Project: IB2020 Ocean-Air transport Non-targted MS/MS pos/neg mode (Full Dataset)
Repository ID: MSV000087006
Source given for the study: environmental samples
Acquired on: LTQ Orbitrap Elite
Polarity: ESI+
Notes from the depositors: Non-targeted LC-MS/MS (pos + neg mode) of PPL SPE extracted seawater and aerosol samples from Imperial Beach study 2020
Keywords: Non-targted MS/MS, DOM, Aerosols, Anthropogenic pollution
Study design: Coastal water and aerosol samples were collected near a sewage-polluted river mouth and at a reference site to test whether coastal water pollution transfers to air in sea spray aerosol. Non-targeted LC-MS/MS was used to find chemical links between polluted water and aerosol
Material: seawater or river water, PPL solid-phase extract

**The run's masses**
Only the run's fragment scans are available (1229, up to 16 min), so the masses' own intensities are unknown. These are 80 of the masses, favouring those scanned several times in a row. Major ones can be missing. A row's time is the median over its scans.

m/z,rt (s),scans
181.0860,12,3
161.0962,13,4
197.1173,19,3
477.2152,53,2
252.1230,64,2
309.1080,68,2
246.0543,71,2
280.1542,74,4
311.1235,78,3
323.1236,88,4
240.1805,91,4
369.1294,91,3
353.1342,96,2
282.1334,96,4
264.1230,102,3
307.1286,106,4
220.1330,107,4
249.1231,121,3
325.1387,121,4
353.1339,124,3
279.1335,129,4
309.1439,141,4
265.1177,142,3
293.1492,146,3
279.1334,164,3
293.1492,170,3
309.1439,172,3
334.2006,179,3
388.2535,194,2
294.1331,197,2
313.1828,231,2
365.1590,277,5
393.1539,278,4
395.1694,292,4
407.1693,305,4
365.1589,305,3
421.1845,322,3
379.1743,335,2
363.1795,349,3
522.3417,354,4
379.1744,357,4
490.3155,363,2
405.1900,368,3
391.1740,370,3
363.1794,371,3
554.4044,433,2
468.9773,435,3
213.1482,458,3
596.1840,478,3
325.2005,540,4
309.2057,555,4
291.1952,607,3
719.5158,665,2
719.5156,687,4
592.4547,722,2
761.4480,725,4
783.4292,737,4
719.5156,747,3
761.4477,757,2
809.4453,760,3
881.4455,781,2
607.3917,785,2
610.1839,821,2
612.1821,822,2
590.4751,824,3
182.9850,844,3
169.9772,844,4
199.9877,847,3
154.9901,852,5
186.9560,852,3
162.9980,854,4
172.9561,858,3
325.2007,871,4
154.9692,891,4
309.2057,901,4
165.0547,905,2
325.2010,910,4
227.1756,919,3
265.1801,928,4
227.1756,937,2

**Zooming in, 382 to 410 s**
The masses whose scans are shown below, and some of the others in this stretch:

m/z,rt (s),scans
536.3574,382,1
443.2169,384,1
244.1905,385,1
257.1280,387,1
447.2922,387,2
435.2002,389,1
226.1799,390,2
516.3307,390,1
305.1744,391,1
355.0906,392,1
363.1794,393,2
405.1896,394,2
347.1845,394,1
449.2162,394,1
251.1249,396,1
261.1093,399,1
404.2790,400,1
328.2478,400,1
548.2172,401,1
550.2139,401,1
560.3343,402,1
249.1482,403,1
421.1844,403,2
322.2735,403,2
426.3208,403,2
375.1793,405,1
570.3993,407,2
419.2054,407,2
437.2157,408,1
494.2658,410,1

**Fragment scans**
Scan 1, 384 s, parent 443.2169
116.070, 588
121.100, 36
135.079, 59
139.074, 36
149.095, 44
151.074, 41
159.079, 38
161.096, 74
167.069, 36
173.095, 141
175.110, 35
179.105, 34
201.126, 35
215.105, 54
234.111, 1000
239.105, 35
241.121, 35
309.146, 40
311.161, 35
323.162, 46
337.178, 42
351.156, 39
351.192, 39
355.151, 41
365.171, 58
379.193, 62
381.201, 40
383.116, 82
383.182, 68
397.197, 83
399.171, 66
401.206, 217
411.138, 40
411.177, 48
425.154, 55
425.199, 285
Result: Neutral losses: C2H2O to 401.206. Fragments with one fitting formula: 116.070 C5H10NO2+.

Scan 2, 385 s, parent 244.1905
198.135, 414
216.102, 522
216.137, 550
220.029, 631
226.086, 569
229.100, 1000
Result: Ion formula C13H26NO3+; adduct and structure open. A better scan would help confirm this.

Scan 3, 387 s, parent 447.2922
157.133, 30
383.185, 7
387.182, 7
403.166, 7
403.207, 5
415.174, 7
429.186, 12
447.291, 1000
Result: Tentative composition C21H44NaO8+. Another ion of the same compound would help confirm this.

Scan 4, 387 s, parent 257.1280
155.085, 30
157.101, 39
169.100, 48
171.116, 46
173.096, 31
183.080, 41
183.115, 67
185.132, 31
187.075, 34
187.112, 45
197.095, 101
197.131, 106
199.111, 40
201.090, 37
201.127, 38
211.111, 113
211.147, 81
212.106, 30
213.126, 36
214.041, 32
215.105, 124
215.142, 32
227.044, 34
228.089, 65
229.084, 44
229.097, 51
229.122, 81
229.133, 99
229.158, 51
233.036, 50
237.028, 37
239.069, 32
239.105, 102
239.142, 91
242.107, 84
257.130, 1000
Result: Tentative composition C15H17N2O2+.

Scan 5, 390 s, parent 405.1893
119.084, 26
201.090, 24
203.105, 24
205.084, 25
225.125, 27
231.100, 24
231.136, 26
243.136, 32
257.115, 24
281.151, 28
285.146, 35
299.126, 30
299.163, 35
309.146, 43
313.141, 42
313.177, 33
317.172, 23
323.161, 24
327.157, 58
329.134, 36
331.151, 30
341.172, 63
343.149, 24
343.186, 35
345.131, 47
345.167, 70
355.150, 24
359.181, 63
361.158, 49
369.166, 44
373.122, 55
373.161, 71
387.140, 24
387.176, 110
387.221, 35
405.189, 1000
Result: Ion C22H29O7+, likely [M+H]+ of C22H28O7; structure open. (p = 0.84). Class: Prenol lipids.
Peaks: 405.189: C22H29O7+ (precursor) | 369.166: C22H25O5+ loss of 2 H2O | 345.167: C20H25O5+ loss of C2H4O2 | 345.131: C19H21O6+ loss of C3H8O | 341.172: C21H25O4+ loss of CH2O2 + H2O | 327.157: C20H23O4+ loss of C2H6O3 | 317.172: C19H25O4+ loss of C3H4O3 | 313.177: C20H25O3+ loss of C2H4O4 | 313.141: C19H21O4+ loss of C3H8O3 | 309.146: C20H21O3+ | 299.163: C19H23O3+ | 299.126: C18H19O4+ | 285.146: C18H21O3+ | 281.151: C19H21O2+ | 243.136: C16H19O2+ | 231.136: C15H19O2+ | 231.100: C14H15O3+ | 203.105: C13H15O2+ | 201.090: C13H13O2+ | 119.084: C9H11+

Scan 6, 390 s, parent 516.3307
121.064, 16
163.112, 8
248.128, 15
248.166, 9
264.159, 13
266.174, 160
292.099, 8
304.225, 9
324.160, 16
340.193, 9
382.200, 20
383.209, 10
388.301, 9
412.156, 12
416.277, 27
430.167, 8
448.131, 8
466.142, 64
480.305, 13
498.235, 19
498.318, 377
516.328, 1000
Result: Tentative composition C30H46NO6+. (p = 0.78).
Peaks: 516.328: C30H46NO6+ (precursor) | 498.318: C30H44NO5+ loss of H2O | 416.277: C25H38NO4+ | 266.174: C15H24NO3+ | 248.128: C14H18NO3+ | 121.064: C8H9O+

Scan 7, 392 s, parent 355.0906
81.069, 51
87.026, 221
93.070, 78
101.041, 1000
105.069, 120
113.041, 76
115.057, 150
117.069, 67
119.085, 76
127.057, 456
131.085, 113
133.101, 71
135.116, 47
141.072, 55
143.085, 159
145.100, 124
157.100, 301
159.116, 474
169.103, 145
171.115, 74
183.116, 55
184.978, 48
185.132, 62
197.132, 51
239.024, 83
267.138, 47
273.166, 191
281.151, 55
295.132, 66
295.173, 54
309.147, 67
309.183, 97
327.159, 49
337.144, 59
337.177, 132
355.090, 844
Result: Fragments with one fitting formula: 171.115 C13H15+, 157.100 C12H13+, 145.100 C11H13+, 143.085 C11H11+, 133.101 C10H13+, 131.085 C10H11+, 119.085 C9H11+, 117.069 C9H9+, 105.069 C8H9+, 93.070 C7H9+, 81.069 C6H9+.

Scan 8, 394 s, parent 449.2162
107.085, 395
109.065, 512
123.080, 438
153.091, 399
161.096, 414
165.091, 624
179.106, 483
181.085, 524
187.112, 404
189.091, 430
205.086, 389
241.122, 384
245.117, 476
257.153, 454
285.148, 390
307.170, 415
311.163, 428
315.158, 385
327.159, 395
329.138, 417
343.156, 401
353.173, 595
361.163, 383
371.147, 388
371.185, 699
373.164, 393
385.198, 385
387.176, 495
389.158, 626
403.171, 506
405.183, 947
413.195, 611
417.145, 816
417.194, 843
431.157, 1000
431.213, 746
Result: Tentative composition C24H33O8+. (p = 0.83).
Peaks: 413.195: C24H29O6+ loss of 2 H2O | 389.158: C21H25O7+ loss of C3H8O | 385.198: C23H29O5+ loss of CH2O2 + H2O | 373.164: C21H25O6+ loss of C3H8O2 | 371.185: C22H27O5+ loss of C2H6O3 | 371.147: C21H23O6+ | 361.163: C20H25O6+ loss of C4H8O2 | 353.173: C22H25O4+ | 329.138: C19H21O5+ | 315.158: C19H23O4+ | 311.163: C20H23O3+ | 285.148: C18H21O3+ | 257.153: C17H21O2+ | 241.122: C16H17O2+ | 205.086: C12H13O3+ | 181.085: C10H13O3+ | 179.106: C11H15O2+ | 165.091: C10H13O2+ | 161.096: C11H13O+ | 153.091: C9H13O2+ | 123.080: C8H11O+ | 109.065: C7H9O+ | 107.085: C8H11+

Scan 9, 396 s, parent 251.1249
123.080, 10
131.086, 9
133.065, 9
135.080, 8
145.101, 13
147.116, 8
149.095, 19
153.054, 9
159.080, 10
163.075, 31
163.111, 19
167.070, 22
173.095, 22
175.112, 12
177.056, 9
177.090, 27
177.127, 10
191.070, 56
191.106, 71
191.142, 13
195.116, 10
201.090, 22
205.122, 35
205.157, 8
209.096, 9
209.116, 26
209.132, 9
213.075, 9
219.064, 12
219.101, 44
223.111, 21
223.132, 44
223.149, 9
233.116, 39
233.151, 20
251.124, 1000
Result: Tentative composition C12H20NaO4+. This spectrum alone may not be enough to confirm it.

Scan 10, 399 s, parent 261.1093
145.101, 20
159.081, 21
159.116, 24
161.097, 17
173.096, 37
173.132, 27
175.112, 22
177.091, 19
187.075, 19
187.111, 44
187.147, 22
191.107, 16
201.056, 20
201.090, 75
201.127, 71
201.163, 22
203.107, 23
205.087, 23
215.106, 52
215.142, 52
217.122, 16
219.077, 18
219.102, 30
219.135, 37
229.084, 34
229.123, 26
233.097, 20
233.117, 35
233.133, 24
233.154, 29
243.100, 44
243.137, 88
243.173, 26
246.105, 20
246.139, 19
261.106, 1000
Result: Tentative composition C13H18NaO4+. A better scan would help confirm this.

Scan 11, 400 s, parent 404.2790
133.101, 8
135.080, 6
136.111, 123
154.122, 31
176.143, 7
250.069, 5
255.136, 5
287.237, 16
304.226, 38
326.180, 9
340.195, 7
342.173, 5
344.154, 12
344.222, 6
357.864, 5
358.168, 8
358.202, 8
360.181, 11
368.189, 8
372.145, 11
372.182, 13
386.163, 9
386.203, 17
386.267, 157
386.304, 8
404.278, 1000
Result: Ion formula C24H38NO4+; adduct and structure open. (p = 0.99).
Peaks: 404.278: C24H38NO4+ (precursor) | 386.267: C24H36NO3+ loss of H2O | 304.226: C19H30NO2+ | 287.237: C20H31O+ | 176.143: C12H18N+ | 154.122: C9H16NO+ | 136.111: C9H14N+ | 133.101: C10H13+

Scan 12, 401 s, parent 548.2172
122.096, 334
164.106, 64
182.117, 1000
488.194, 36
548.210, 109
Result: Candidate ion formulas, none certain: C20H38NO16+ 0.66; C24H40NO9P2+ 0.24. Under C20H38NO16+: fragments: 182.117 C10H16NO2+, 164.106 C10H14NO+, 122.096 C8H12N+.

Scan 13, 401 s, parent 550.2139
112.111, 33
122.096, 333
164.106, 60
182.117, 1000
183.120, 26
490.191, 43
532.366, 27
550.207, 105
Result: Candidate ion formulas, none certain: C23H36NO14+ 0.65. If right, neutral C23H32O14, [M+NH4]+. Under C23H36NO14+: assigned ions: 490.191 C21H32NO12+, 182.117 C10H16NO2+, 164.106 C10H14NO+.

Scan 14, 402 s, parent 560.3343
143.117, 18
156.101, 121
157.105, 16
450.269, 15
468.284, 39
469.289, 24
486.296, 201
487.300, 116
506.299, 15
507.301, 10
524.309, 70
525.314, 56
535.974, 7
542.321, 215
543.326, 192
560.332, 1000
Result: Neutral losses: H2O to 542.321. Fragments with one fitting formula: 156.101 C8H14NO2+, 143.117 C7H15N2O+. Candidate ion formulas, none certain: C30H46N3O7+ 0.09.

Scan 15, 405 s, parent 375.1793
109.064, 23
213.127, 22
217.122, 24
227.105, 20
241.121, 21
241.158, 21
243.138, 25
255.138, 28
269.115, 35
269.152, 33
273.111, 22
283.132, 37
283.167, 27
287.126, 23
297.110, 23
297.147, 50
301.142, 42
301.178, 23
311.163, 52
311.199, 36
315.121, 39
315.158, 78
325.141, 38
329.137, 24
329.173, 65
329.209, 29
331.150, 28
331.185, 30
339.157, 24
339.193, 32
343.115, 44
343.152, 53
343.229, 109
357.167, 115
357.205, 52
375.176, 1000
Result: Neutral losses: H2O to 357.167, CH4O to 343.152, CH2O2 to 329.173, C2H4O2 to 315.158. Fragments with one fitting formula: 109.064 C7H9O+.

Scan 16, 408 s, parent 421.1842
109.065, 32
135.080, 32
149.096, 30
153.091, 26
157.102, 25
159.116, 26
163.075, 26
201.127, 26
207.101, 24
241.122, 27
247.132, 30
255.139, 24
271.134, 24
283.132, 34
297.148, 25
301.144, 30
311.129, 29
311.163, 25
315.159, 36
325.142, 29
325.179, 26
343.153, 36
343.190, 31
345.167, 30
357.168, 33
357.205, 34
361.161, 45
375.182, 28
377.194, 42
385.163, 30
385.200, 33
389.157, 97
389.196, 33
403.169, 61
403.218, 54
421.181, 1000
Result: Ion C22H29O8+, likely [M+H]+ of C22H28O8; structure open. A better scan would help confirm this. (p = 0.79).
Peaks: 421.181: C22H29O8+ (precursor) | 389.157: C21H25O7+ loss of CH4O | 385.163: C22H25O6+ loss of 2 H2O | 377.194: C21H29O6+ loss of CO2 | 361.161: C20H25O6+ loss of C2H4O2 | 357.168: C21H25O5+ loss of CH2O2 + H2O | 345.167: C20H25O5+ loss of C2H4O3 | 343.190: C21H27O4+ loss of CH2O4 | 343.153: C20H23O5+ loss of C2H6O3 | 325.179: C21H25O3+ loss of CH4O5 | 325.142: C20H21O4+ | 315.159: C19H23O4+ | 311.163: C20H23O3+ | 297.148: C19H21O3+ | 283.132: C18H19O3+ | 247.132: C15H19O3+ | 241.122: C16H17O2+ | 207.101: C12H15O3+ | 201.127: C14H17O+ | 163.075: C10H11O2+ | 159.116: C12H15+ | 153.091: C9H13O2+ | 149.096: C10H13O+ | 135.080: C9H11O+ | 109.065: C7H9O+

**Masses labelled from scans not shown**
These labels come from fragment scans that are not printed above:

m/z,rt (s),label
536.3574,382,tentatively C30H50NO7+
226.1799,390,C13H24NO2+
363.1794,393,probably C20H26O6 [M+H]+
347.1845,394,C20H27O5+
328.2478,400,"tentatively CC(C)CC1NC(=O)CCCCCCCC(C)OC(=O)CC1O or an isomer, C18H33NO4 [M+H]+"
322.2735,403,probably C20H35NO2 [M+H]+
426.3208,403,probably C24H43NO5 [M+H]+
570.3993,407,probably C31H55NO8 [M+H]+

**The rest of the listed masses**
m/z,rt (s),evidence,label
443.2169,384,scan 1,unknown
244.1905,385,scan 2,probably C13H26NO3+
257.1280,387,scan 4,tentatively C15H17N2O2+
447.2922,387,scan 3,tentatively C21H44NaO8+
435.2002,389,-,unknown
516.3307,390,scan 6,tentatively C30H46NO6+
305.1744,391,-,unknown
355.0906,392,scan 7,unknown
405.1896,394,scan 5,probably C22H28O7 [M+H]+
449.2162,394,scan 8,tentatively C24H33O8+
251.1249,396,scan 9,tentatively C12H20NaO4+
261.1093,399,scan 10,tentatively C13H18NaO4+
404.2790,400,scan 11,C24H38NO4+
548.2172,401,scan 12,unknown
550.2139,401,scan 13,unknown
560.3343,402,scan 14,unknown
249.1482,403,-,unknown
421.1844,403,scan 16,probably C22H28O8 [M+H]+
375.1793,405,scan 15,unknown
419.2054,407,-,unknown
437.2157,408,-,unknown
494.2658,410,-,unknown